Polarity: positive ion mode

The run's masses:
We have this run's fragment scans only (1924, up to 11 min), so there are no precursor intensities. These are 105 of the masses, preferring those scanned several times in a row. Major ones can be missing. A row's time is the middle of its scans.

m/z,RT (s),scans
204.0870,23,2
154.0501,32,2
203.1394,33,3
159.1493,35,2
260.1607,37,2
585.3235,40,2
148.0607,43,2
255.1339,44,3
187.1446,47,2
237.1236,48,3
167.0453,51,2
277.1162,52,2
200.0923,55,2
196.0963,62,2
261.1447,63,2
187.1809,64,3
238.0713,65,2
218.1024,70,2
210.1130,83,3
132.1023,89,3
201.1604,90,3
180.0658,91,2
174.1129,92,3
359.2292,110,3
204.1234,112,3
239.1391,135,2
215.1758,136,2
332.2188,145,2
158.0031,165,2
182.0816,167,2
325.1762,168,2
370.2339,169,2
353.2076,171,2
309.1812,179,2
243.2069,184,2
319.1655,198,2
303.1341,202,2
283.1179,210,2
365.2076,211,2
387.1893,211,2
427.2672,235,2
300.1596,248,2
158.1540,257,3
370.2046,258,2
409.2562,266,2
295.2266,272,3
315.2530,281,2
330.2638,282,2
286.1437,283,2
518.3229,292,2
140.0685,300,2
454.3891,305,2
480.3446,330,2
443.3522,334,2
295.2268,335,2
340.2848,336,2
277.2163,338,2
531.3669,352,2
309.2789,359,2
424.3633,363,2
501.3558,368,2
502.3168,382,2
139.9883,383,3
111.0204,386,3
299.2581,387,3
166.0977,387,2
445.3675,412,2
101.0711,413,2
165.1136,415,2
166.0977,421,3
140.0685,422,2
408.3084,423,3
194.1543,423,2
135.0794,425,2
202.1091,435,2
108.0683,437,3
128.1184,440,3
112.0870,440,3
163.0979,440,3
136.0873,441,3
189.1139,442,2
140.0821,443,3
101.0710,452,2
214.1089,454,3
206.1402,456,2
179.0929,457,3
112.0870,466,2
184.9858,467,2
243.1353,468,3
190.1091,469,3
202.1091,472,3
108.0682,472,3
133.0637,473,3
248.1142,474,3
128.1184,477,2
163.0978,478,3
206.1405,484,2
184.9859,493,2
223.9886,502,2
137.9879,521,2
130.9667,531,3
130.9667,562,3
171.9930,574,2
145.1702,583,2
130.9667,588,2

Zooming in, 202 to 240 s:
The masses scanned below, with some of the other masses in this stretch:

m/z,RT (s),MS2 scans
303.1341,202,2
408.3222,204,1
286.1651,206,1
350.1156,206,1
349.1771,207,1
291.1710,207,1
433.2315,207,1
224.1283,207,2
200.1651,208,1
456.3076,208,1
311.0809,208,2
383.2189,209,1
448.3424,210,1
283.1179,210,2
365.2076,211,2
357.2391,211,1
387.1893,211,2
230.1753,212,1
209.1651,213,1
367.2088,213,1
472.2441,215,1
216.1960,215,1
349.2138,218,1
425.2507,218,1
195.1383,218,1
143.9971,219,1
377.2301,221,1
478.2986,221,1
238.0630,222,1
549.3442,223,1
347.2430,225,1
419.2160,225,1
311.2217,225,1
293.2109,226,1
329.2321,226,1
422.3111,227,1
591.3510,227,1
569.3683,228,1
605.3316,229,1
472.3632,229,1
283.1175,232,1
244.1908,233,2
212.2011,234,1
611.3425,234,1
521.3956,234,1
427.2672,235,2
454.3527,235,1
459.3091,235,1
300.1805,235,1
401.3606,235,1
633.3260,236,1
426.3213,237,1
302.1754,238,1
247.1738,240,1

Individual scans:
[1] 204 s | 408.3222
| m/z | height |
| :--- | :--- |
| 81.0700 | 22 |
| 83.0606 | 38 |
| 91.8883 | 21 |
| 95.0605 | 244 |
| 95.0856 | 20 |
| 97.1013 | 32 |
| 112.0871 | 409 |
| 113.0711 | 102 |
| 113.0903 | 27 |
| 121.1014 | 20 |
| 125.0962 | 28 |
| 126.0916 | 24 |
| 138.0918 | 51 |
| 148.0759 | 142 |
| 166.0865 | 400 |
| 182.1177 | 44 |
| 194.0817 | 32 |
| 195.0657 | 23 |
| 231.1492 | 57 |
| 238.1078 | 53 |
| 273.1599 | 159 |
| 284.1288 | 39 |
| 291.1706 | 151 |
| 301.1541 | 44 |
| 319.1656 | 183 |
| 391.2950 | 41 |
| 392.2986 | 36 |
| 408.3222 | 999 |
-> C23H42N3O3+; most likely C23H41N3O3 as [M+H]+. No structure assigned. Estimated probability 0.77.
Peak formulas, by exact mass:
m/z 81.0700 C6H9+
m/z 83.0606 C4H7N2+
m/z 95.0605 C5H7N2+
m/z 95.0856 C7H11+
m/z 97.1013 C7H13+
m/z 112.0871 C5H10N3+
m/z 113.0711 C5H9N2O+
m/z 121.1014 C9H13+
m/z 125.0962 C8H13O+
m/z 126.0916 C7H12NO+
m/z 138.0918 C8H12NO+
m/z 148.0759 C9H10NO+
m/z 166.0865 C9H12NO2+
m/z 182.1177 C10H16NO2+
m/z 194.0817 C10H12NO3+
m/z 391.2950 C23H39N2O3+
m/z 408.3222 C23H42N3O3+ precursor

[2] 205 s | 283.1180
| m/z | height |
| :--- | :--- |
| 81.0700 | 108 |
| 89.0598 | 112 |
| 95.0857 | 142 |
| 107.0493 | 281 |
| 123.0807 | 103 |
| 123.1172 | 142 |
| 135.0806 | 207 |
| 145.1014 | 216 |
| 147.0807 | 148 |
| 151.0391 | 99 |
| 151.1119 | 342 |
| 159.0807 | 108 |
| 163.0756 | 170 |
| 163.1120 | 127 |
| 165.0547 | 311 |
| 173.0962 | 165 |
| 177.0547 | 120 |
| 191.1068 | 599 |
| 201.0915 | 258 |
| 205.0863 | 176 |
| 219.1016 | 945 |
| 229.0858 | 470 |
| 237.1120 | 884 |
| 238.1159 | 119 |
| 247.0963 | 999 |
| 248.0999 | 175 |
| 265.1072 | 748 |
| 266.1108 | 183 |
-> C14H19O6+; most likely C14H18O6 as [M+H]+. No structure assigned. Estimated probability 0.92.
Peak formulas, by exact mass:
m/z 81.0700 C6H9+
m/z 89.0598 C4H9O2+
m/z 95.0857 C7H11+
m/z 107.0493 C7H7O+
m/z 123.0807 C8H11O+
m/z 123.1172 C9H15+
m/z 135.0806 C9H11O+
m/z 145.1014 C11H13+
m/z 147.0807 C10H11O+
m/z 151.0391 C8H7O3+
m/z 151.1119 C10H15O+
m/z 159.0807 C11H11O+
m/z 163.0756 C10H11O2+
m/z 163.1120 C11H15O+
m/z 165.0547 C9H9O3+
m/z 173.0962 C12H13O+
m/z 177.0547 C10H9O3+
m/z 191.1068 C12H15O2+
m/z 201.0915 C13H13O2+
m/z 205.0863 C12H13O3+
m/z 219.1016 C13H15O3+
m/z 229.0858 C14H13O3+
m/z 237.1120 C13H17O4+
m/z 247.0963 C14H15O4+
m/z 265.1072 C14H17O5+

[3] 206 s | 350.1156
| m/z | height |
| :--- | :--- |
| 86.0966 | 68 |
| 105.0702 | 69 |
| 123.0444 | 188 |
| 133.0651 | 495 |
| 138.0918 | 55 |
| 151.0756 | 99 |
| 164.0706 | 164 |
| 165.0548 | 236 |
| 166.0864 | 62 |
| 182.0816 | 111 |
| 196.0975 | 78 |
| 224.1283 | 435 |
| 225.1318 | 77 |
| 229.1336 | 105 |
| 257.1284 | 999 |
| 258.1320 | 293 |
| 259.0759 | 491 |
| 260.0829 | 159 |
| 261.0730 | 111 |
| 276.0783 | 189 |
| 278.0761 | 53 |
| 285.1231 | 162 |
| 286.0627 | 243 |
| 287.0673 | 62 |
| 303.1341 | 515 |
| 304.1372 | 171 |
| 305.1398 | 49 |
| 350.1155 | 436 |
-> Small ions: 138.0918 C8H12NO+, 123.0444 C7H7O2+, 105.0702 C8H9+, 86.0966 C5H12N+.

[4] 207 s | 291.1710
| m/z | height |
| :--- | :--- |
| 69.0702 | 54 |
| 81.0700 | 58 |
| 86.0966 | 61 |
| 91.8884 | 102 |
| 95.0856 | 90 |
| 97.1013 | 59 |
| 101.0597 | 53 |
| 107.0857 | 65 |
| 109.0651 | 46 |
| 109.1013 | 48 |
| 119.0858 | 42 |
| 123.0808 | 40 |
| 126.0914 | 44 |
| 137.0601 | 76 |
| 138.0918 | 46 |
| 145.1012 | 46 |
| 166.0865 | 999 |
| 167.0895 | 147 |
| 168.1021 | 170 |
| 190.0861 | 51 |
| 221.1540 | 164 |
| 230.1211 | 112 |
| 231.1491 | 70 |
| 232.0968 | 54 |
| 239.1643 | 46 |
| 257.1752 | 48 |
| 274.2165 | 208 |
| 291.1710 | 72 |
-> Ion formula probably C16H23N2O3+. This scan alone may not settle the call. Estimated probability 0.71.
Peak formulas, by exact mass:
m/z 69.0702 C5H9+
m/z 81.0700 C6H9+
m/z 86.0966 C5H12N+
m/z 95.0856 C7H11+
m/z 97.1013 C7H13+
m/z 101.0597 C5H9O2+
m/z 107.0857 C8H11+
m/z 109.0651 C7H9O+
m/z 109.1013 C8H13+
m/z 119.0858 C9H11+
m/z 123.0808 C8H11O+
m/z 126.0914 C7H12NO+
m/z 137.0601 C8H9O2+
m/z 138.0918 C8H12NO+
m/z 145.1012 C11H13+
m/z 166.0865 C9H12NO2+
m/z 168.1021 C9H14NO2+
m/z 190.0861 C11H12NO2+
m/z 221.1540 C14H21O2+
m/z 231.1491 C14H19N2O+
m/z 232.0968 C13H14NO3+
m/z 291.1710 C16H23N2O3+ precursor

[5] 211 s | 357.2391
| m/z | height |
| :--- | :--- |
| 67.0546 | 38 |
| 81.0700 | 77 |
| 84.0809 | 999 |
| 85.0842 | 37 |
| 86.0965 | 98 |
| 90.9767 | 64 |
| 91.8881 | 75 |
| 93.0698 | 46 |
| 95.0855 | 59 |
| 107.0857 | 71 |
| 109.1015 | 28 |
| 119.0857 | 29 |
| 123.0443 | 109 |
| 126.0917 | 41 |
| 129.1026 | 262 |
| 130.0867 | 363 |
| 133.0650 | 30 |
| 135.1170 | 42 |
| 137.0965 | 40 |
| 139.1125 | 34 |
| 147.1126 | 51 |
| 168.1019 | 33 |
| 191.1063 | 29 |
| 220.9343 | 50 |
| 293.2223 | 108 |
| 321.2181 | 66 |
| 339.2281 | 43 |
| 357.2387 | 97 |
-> Level 3: related to FA 12:2 amide of lysine, with +O2 (+31.9898 Da). Formula C18H32N2O5, [M+H]+. The link is tentative.
Peak formulas, by exact mass:
m/z 67.0546 C5H7+
m/z 81.0700 C6H9+
m/z 84.0809 C5H10N+
m/z 86.0965 C5H12N+
m/z 93.0698 C7H9+
m/z 95.0855 C7H11+
m/z 107.0857 C8H11+
m/z 109.1015 C8H13+
m/z 119.0857 C9H11+
m/z 123.0443 C7H7O2+
m/z 129.1026 C6H13N2O+
m/z 130.0867 C6H12NO2+
m/z 135.1170 C10H15+
m/z 147.1126 C6H15N2O2+
m/z 321.2181 C18H29N2O3+
m/z 339.2281 C18H31N2O4+
m/z 357.2387 C18H33N2O5+ precursor

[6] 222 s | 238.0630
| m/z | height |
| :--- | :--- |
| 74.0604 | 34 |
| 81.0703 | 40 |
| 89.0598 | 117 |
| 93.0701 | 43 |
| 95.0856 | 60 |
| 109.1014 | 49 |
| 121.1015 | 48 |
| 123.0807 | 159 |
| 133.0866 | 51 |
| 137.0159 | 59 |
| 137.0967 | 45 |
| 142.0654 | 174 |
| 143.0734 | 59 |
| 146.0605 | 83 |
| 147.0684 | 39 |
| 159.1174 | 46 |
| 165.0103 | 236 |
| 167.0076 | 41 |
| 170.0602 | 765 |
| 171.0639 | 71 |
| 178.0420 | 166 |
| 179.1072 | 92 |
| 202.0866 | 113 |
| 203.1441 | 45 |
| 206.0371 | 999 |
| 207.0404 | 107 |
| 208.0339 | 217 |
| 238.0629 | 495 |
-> C12H13ClNO2+; most likely C12H12ClNO2 as [M+H]+. No structure assigned. Estimated probability 0.91.
Peak formulas, by exact mass:
m/z 93.0701 C7H9+
m/z 95.0856 C7H11+
m/z 121.1015 C9H13+
m/z 123.0807 C8H11O+
m/z 137.0159 C8H6Cl+
m/z 137.0967 C9H13O+
m/z 142.0654 C10H8N+
m/z 146.0605 C9H8NO+
m/z 165.0103 C9H6ClO+
m/z 170.0602 C11H8NO+
m/z 178.0420 C10H9ClN+
m/z 202.0866 C12H12NO2+
m/z 206.0371 C11H9ClNO+
m/z 238.0629 C12H13ClNO2+ precursor

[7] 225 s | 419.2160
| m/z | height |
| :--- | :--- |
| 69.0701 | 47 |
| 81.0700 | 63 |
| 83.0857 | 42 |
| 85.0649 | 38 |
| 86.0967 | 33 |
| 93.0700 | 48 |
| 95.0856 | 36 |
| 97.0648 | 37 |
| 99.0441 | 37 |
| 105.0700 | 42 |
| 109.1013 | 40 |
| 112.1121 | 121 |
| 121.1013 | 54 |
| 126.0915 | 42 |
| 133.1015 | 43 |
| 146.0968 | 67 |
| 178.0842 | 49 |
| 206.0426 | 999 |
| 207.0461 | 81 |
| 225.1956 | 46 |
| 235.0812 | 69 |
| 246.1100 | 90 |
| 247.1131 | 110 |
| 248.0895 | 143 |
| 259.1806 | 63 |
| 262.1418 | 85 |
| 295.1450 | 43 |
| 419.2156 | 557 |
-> Small ions: 146.0968 C10H12N+, 121.1013 C9H13+, 112.1121 C7H14N+, 81.0700 C6H9+.

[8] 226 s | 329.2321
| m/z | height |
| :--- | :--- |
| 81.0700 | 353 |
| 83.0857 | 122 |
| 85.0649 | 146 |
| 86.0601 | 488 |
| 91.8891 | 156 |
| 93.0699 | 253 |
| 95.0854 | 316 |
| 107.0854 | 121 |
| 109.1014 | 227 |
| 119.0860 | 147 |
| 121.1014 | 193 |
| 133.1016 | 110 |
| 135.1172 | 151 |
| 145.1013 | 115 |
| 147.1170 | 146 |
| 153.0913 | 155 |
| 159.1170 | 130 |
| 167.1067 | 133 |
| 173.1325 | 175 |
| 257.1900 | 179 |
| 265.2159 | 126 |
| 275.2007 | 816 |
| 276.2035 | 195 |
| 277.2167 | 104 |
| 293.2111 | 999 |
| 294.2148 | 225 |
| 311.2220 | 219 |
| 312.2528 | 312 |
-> Tentatively the lipid FA 18:2;O3 (C18H32O5, [M+H]+). Estimated probability 0.55.
Peak formulas, by exact mass:
m/z 81.0700 C6H9+
m/z 83.0857 C6H11+
m/z 85.0649 C5H9O+
m/z 93.0699 C7H9+
m/z 95.0854 C7H11+
m/z 107.0854 C8H11+
m/z 109.1014 C8H13+
m/z 119.0860 C9H11+
m/z 121.1014 C9H13+
m/z 133.1016 C10H13+
m/z 135.1172 C10H15+
m/z 145.1013 C11H13+
m/z 147.1170 C11H15+
m/z 153.0913 C9H13O2+
m/z 159.1170 C12H15+
m/z 167.1067 C10H15O2+
m/z 173.1325 C13H17+
m/z 257.1900 C18H25O+
m/z 265.2159 C17H29O2+
m/z 275.2007 C18H27O2+
m/z 293.2111 C18H29O3+
m/z 311.2220 C18H31O4+

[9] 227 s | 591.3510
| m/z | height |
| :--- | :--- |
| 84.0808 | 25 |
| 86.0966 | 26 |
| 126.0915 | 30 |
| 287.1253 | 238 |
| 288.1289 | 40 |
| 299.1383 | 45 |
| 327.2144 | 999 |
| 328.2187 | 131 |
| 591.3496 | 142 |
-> C31H52NaO9+; most likely C31H52O9 as [M+Na]+. No structure assigned. This ion alone may not settle the call. Estimated probability 0.72.
Peak formulas, by exact mass:
m/z 287.1253 C15H20NaO4+
m/z 327.2144 C16H32NaO5+
m/z 591.3496 C31H52NaO9+ precursor

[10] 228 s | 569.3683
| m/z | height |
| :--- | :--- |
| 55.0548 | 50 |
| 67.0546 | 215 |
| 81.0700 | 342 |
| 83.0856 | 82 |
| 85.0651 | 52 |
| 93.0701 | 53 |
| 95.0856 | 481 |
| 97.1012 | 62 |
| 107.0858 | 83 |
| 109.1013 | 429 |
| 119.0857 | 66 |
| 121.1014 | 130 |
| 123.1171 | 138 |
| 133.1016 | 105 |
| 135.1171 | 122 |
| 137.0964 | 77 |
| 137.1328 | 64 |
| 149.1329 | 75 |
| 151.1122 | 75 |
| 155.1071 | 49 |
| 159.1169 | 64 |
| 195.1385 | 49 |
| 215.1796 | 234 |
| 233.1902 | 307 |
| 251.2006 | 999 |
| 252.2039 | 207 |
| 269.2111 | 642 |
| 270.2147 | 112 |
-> Appears at about the same time as scan 9, and together they fit one molecule, C31H52O9, as [M+Na]+ there and [M+H]+ here. That would make the ion C31H53O9+.
Peak formulas, by exact mass:
m/z 55.0548 C4H7+
m/z 67.0546 C5H7+
m/z 81.0700 C6H9+
m/z 83.0856 C6H11+
m/z 85.0651 C5H9O+
m/z 93.0701 C7H9+
m/z 95.0856 C7H11+
m/z 97.1012 C7H13+
m/z 107.0858 C8H11+
m/z 109.1013 C8H13+
m/z 119.0857 C9H11+
m/z 121.1014 C9H13+
m/z 123.1171 C9H15+
m/z 133.1016 C10H13+
m/z 135.1171 C10H15+
m/z 137.0964 C9H13O+
m/z 137.1328 C10H17+
m/z 149.1329 C11H17+
m/z 151.1122 C10H15O+
m/z 155.1071 C9H15O2+
m/z 159.1169 C12H15+
m/z 195.1385 C12H19O2+
m/z 215.1796 C16H23+
m/z 233.1902 C16H25O+
m/z 251.2006 C16H27O2+
m/z 269.2111 C16H29O3+

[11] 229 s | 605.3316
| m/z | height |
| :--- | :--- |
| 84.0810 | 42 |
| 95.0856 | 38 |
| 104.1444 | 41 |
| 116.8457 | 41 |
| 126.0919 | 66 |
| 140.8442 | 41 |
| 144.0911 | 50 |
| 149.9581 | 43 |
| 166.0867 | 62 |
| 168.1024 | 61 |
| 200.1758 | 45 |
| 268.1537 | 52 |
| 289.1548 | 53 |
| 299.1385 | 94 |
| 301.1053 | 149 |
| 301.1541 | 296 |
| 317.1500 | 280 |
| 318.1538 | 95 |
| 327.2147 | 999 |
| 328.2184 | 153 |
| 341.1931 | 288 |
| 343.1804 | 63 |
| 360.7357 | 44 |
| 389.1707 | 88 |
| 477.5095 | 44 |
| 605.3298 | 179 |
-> Ion formula probably C31H50NaO10+. This ion alone may not settle the call. Estimated probability 0.72.
Peak formulas, by exact mass:
m/z 301.1053 C15H18NaO5+
m/z 327.2147 C16H32NaO5+
m/z 341.1931 C16H30NaO6+
m/z 605.3298 C31H50NaO10+ precursor

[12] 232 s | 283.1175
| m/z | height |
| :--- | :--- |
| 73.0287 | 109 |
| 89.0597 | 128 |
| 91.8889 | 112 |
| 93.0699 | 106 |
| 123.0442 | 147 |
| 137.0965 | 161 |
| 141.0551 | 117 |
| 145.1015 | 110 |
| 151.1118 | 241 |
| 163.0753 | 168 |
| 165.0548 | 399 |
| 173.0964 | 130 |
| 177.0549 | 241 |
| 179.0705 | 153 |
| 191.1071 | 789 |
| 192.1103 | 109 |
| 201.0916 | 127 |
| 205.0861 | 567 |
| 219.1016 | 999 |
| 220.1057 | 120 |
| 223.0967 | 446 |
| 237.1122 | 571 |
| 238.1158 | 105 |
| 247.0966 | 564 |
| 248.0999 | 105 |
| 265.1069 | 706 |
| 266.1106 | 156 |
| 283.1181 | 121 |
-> C14H19O6+; most likely C14H18O6 as [M+H]+. No structure assigned. Estimated probability 0.95.
Peak formulas, by exact mass:
m/z 73.0287 C3H5O2+
m/z 89.0597 C4H9O2+
m/z 93.0699 C7H9+
m/z 123.0442 C7H7O2+
m/z 137.0965 C9H13O+
m/z 141.0551 C7H9O3+
m/z 145.1015 C11H13+
m/z 151.1118 C10H15O+
m/z 163.0753 C10H11O2+
m/z 165.0548 C9H9O3+
m/z 173.0964 C12H13O+
m/z 177.0549 C10H9O3+
m/z 179.0705 C10H11O3+
m/z 191.1071 C12H15O2+
m/z 201.0916 C13H13O2+
m/z 205.0861 C12H13O3+
m/z 219.1016 C13H15O3+
m/z 223.0967 C12H15O4+
m/z 237.1122 C13H17O4+
m/z 247.0966 C14H15O4+
m/z 265.1069 C14H17O5+
m/z 283.1181 C14H19O6+ precursor

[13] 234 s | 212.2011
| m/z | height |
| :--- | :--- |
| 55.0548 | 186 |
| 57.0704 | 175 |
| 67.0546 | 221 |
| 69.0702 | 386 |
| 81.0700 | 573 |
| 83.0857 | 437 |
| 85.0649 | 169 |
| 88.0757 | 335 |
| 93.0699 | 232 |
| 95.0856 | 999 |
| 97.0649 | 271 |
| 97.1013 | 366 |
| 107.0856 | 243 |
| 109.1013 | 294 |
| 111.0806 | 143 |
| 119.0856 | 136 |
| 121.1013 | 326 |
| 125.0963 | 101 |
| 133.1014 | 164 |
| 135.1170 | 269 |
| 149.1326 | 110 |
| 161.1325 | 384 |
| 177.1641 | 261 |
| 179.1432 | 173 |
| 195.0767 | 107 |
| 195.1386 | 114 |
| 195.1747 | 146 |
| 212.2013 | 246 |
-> Ion formula C13H26NO+; adduct and structure open. Estimated probability 1.00.
Peak formulas, by exact mass:
m/z 55.0548 C4H7+
m/z 57.0704 C4H9+
m/z 67.0546 C5H7+
m/z 69.0702 C5H9+
m/z 81.0700 C6H9+
m/z 83.0857 C6H11+
m/z 85.0649 C5H9O+
m/z 88.0757 C4H10NO+
m/z 93.0699 C7H9+
m/z 95.0856 C7H11+
m/z 97.0649 C6H9O+
m/z 97.1013 C7H13+
m/z 107.0856 C8H11+
m/z 109.1013 C8H13+
m/z 111.0806 C7H11O+
m/z 125.0963 C8H13O+
m/z 135.1170 C10H15+
m/z 149.1326 C11H17+
m/z 177.1641 C13H21+
m/z 195.1747 C13H23O+
m/z 212.2013 C13H26NO+ precursor

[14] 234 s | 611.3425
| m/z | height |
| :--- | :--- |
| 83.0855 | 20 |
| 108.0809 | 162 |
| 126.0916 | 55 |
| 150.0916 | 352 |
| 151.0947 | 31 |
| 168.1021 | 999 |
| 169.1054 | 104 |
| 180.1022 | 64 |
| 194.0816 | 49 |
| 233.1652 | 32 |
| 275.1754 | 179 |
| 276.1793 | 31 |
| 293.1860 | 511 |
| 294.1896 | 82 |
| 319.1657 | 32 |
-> Ion formula probably C33H47N4O7+. Estimated probability 0.85. Class: Tetrapyrroles and derivatives.
Peak formulas, by exact mass:
m/z 108.0809 C7H10N+
m/z 126.0916 C7H12NO+
m/z 150.0916 C9H12NO+
m/z 168.1021 C9H14NO2+
m/z 180.1022 C10H14NO2+
m/z 194.0816 C10H12NO3+
m/z 275.1754 C16H23N2O2+
m/z 293.1860 C16H25N2O3+

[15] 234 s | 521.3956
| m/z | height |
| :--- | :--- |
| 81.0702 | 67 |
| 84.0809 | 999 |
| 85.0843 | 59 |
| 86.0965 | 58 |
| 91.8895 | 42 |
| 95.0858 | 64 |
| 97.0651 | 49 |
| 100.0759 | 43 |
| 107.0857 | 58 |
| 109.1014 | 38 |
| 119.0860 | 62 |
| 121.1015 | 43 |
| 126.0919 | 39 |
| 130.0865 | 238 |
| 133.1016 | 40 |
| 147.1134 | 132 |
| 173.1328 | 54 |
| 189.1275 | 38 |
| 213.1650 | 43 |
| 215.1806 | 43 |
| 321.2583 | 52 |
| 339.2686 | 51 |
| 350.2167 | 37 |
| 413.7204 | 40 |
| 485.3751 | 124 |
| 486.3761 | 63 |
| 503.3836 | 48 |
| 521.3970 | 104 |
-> [M+H]+ of C30H52N2O5; a weak lead is CC(CCC(=O)NCCCCC(N)C(=O)O)C1CCC2C3CCC4CC(O)CCC4(C)C3CC(O)C12C or something close to it. Estimated probability 0.68. Class: Steroids and steroid derivatives.
Chance of each structure for C30H52N2O5 [M+H]+:
CC(CCC(=O)NCCCCC(N)C(=O)O)C1CCC2C3CCC4CC(O)CCC4(C)C3CC(O)C12C 0.06
CC(CCC(=O)NCCCCC(N)C(=O)O)C1CCC2C3C(O)CC4CC(O)CCC4(C)C3CCC12C (in silico) 0.05
Lys-DCA, CC(CCC(=O)NC(CCCCN)C(=O)O)C1CCC2C3CCC4CC(O)CCC4(C)C3CC(O)C12C 0.05
something else 0.84
Peak formulas, by exact mass:
m/z 81.0702 C6H9+
m/z 84.0809 C5H10N+
m/z 86.0965 C5H12N+
m/z 95.0858 C7H11+
m/z 97.0651 C6H9O+
m/z 100.0759 C5H10NO+
m/z 107.0857 C8H11+
m/z 119.0860 C9H11+
m/z 121.1015 C9H13+
m/z 130.0865 C6H12NO2+
m/z 133.1016 C10H13+
m/z 147.1134 C6H15N2O2+
m/z 173.1328 C13H17+
m/z 213.1650 C16H21+
m/z 215.1806 C16H23+
m/z 485.3751 C30H49N2O3+
m/z 503.3836 C30H51N2O4+
m/z 521.3970 C30H53N2O5+ precursor

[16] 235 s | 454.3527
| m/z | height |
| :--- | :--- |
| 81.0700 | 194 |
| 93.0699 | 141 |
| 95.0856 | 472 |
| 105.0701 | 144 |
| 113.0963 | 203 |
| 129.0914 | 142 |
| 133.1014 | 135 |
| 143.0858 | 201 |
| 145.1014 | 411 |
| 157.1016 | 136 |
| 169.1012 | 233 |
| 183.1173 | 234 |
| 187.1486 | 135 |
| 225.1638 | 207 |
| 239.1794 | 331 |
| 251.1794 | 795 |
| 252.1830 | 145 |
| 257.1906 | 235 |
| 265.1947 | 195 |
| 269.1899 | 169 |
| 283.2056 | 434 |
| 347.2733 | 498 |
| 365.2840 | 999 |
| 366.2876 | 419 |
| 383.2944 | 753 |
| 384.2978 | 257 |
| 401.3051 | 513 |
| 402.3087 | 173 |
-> C26H48NO5+; most likely C26H44O5 as [M+NH4]+. No structure assigned. Estimated probability 0.90. Class: Steroids and steroid derivatives.
Peak formulas, by exact mass:
m/z 81.0700 C6H9+
m/z 93.0699 C7H9+
m/z 95.0856 C7H11+
m/z 105.0701 C8H9+
m/z 113.0963 C7H13O+
m/z 129.0914 C7H13O2+
m/z 133.1014 C10H13+
m/z 143.0858 C11H11+
m/z 145.1014 C11H13+
m/z 157.1016 C12H13+
m/z 169.1012 C13H13+
m/z 183.1173 C14H15+
m/z 187.1486 C14H19+
m/z 225.1638 C17H21+
m/z 239.1794 C18H23+
m/z 365.2840 C26H37O+
m/z 383.2944 C26H39O2+
m/z 401.3051 C26H41O3+

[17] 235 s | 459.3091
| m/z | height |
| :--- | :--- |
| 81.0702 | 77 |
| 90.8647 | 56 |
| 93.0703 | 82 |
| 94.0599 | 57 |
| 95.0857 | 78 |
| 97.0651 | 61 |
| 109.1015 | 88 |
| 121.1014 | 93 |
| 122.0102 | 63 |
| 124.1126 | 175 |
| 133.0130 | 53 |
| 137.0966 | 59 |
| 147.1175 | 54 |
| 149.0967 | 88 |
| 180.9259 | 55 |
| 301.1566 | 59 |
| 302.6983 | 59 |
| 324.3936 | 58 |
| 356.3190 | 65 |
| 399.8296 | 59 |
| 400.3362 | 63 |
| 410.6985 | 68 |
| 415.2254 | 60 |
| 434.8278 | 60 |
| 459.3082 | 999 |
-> Comes out with scan 16, and the two masses fit one molecule, C26H44O5, as [M+NH4]+ there and [M+Na]+ here. That would make the ion C26H44NaO5+.

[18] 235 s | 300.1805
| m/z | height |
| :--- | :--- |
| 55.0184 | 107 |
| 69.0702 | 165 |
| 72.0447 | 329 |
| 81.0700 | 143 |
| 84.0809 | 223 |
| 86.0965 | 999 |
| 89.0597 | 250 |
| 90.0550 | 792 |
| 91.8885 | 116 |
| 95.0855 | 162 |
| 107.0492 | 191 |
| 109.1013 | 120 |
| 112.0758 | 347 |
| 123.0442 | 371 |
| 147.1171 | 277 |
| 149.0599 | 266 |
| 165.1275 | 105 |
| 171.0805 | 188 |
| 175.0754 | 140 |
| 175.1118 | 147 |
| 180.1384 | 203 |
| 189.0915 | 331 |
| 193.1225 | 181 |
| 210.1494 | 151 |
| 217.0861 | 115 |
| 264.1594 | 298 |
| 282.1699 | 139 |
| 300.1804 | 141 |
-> Ion formula C15H26NO5+; adduct and structure open. Estimated probability 0.99.
Peak formulas, by exact mass:
m/z 55.0184 C3H3O+
m/z 69.0702 C5H9+
m/z 72.0447 C3H6NO+
m/z 81.0700 C6H9+
m/z 84.0809 C5H10N+
m/z 86.0965 C5H12N+
m/z 89.0597 C4H9O2+
m/z 90.0550 C3H8NO2+
m/z 95.0855 C7H11+
m/z 107.0492 C7H7O+
m/z 109.1013 C8H13+
m/z 112.0758 C6H10NO+
m/z 123.0442 C7H7O2+
m/z 147.1171 C11H15+
m/z 149.0599 C9H9O2+
m/z 165.1275 C11H17O+
m/z 171.0805 C12H11O+
m/z 175.1118 C12H15O+
m/z 180.1384 C11H18NO+
m/z 189.0915 C12H13O2+
m/z 193.1225 C12H17O2+
m/z 210.1494 C12H20NO2+
m/z 264.1594 C15H22NO3+
m/z 282.1699 C15H24NO4+
m/z 300.1804 C15H26NO5+ precursor

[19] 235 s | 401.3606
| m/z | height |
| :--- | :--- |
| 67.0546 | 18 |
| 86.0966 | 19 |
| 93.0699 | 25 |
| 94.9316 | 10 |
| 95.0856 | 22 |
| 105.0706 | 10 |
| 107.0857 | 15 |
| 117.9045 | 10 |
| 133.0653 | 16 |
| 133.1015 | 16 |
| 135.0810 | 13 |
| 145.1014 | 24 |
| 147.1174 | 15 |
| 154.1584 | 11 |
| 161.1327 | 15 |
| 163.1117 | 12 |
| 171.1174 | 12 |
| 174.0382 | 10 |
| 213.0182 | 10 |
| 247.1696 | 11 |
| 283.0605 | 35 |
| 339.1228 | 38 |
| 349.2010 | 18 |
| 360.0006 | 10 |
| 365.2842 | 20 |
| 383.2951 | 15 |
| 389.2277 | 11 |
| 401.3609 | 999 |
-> Small ions: 171.1174 C13H15+, 163.1117 C11H15O+, 161.1327 C12H17+, 147.1174 C11H15+, 145.1014 C11H13+, 135.0810 C9H11O+, 133.1015 C10H13+, 107.0857 C8H11+, 105.0706 C8H9+, 95.0856 C7H11+, 93.0699 C7H9+, 86.0966 C5H12N+, 67.0546 C5H7+.

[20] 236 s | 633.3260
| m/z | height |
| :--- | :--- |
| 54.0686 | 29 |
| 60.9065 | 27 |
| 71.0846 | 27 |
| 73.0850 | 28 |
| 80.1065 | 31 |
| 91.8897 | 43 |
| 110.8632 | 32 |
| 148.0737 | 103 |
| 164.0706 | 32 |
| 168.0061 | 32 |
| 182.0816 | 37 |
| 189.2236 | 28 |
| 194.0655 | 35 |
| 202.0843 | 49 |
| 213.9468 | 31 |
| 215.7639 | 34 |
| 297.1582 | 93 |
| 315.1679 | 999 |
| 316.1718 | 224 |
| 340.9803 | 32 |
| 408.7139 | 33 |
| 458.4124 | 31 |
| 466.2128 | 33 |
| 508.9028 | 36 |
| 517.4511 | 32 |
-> C33H46N4NaO7+; most likely C33H46N4O7 as [M+Na]+. No structure assigned. Estimated probability 0.79. Class: Tetrapyrroles and derivatives. This ion alone may not settle the call.
Peak formulas, by exact mass:
m/z 148.0737 C7H11NNaO+
m/z 202.0843 C10H13NNaO2+
m/z 297.1582 C16H22N2NaO2+

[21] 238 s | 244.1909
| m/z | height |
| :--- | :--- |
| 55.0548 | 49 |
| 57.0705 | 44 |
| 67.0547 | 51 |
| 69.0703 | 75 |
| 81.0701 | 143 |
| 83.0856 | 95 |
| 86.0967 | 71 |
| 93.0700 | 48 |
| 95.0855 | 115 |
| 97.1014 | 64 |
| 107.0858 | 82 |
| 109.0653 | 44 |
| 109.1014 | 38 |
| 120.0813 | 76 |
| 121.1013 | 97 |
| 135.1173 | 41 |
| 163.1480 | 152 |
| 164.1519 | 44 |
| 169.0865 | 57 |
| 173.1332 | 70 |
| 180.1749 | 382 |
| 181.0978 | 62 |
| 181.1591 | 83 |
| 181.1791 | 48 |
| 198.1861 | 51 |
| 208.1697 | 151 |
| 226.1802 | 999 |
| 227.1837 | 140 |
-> C13H26NO3+; most likely C13H25NO3 as [M+H]+. No structure assigned. Estimated probability 0.96. Class: Fatty Acyls.
Chance of each structure for C13H25NO3 [M+H]+:
13-amino-13-oxotridecanoic acid, NC(=O)CCCCCCCCCCCC(=O)O (in silico) 0.21
something else 0.79
Peak formulas, by exact mass:
m/z 55.0548 C4H7+
m/z 57.0705 C4H9+
m/z 67.0547 C5H7+
m/z 69.0703 C5H9+
m/z 81.0701 C6H9+
m/z 83.0856 C6H11+
m/z 86.0967 C5H12N+
m/z 93.0700 C7H9+
m/z 95.0855 C7H11+
m/z 97.1014 C7H13+
m/z 107.0858 C8H11+
m/z 109.0653 C7H9O+
m/z 120.0813 C8H10N+
m/z 121.1013 C9H13+
m/z 135.1173 C10H15+
m/z 163.1480 C12H19+
m/z 173.1332 C13H17+
m/z 180.1749 C12H22N+
m/z 181.1591 C12H21O+
m/z 198.1861 C12H24NO+
m/z 208.1697 C13H22NO+
m/z 226.1802 C13H24NO2+

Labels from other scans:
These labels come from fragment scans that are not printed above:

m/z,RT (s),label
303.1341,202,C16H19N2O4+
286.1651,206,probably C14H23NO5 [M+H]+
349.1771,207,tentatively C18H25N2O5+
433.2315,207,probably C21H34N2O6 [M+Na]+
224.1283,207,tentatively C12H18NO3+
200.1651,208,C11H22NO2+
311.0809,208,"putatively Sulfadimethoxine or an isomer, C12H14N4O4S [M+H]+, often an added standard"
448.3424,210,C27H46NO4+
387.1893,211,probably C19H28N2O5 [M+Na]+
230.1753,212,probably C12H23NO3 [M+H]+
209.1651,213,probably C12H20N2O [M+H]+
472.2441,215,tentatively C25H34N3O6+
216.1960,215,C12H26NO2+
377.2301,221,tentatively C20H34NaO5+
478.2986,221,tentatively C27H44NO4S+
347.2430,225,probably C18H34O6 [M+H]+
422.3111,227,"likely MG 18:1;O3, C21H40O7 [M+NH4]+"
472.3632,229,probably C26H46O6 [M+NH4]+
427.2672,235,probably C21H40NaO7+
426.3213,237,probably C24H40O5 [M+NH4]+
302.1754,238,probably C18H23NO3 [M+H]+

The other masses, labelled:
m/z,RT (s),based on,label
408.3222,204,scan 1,probably C23H41N3O3 [M+H]+
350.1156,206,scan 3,unknown
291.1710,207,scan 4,tentatively C16H23N2O3+
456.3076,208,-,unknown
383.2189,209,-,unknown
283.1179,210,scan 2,probably C14H18O6 [M+H]+
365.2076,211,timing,probably [M+H]+ of the molecule that gives 387.1893 (C19H28N2O5)
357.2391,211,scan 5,probably C18H32N2O5 [M+H]+
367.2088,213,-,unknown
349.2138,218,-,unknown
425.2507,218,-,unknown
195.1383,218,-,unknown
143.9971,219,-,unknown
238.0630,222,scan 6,probably C12H12ClNO2 [M+H]+
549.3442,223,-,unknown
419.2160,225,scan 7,unknown
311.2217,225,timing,probably [M+H-H2O]+ of the molecule that gives 329.2321 (tentatively FA 18:2;O3)
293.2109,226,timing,probably [M+H-2H2O]+ of the molecule that gives 329.2321 (tentatively FA 18:2;O3)
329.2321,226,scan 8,"tentatively FA 18:2;O3, C18H32O5 [M+H]+"
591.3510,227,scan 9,probably C31H52O9 [M+Na]+
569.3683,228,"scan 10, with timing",probably [M+H]+ of the molecule that gives 591.3510 (C31H52O9)
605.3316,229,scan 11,tentatively C31H50NaO10+
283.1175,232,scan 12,probably C14H18O6 [M+H]+
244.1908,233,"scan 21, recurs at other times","probably C13H25NO3 [M+H]+ (perhaps background, or a peak's tail)"
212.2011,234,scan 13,C13H26NO+
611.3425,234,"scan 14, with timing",probably [M+H]+ of the molecule that gives 633.3260 (C33H46N4O7)
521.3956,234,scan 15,"tentatively CC(CCC(=O)NCCCCC(N)C(=O)O)C1CCC2C3CCC4CC(O)CCC4(C)C3CC(O)C12C or an isomer, C30H52N2O5 [M+H]+"
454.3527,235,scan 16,probably C26H44O5 [M+NH4]+
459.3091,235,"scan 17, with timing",probably [M+Na]+ of the molecule that gives 454.3527 (C26H44O5)
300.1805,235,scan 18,C15H26NO5+
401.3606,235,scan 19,unknown
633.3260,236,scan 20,probably C33H46N4O7 [M+Na]+
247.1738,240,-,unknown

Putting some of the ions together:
- At 211 s, 2 masses probably come from one molecule, C19H28N2O5: 387.1893 [M+Na]+ and 365.2076 [M+H]+.
- At 226 s, 3 masses probably come from one molecule, tentatively FA 18:2;O3 (C18H32O5): 329.2321 [M+H]+, 311.2217 [M+H-H2O]+ and 293.2109 [M+H-2H2O]+.
- At 227 s, 2 masses probably come from one molecule, C31H52O9: 591.3510 [M+Na]+ and 569.3683 [M+H]+.
- At 235 s, 2 masses probably come from one molecule, C26H44O5: 454.3527 [M+NH4]+ and 459.3091 [M+Na]+.
- At 236 s, 2 masses probably come from one molecule, C33H46N4O7: 633.3260 [M+Na]+ and 611.3425 [M+H]+.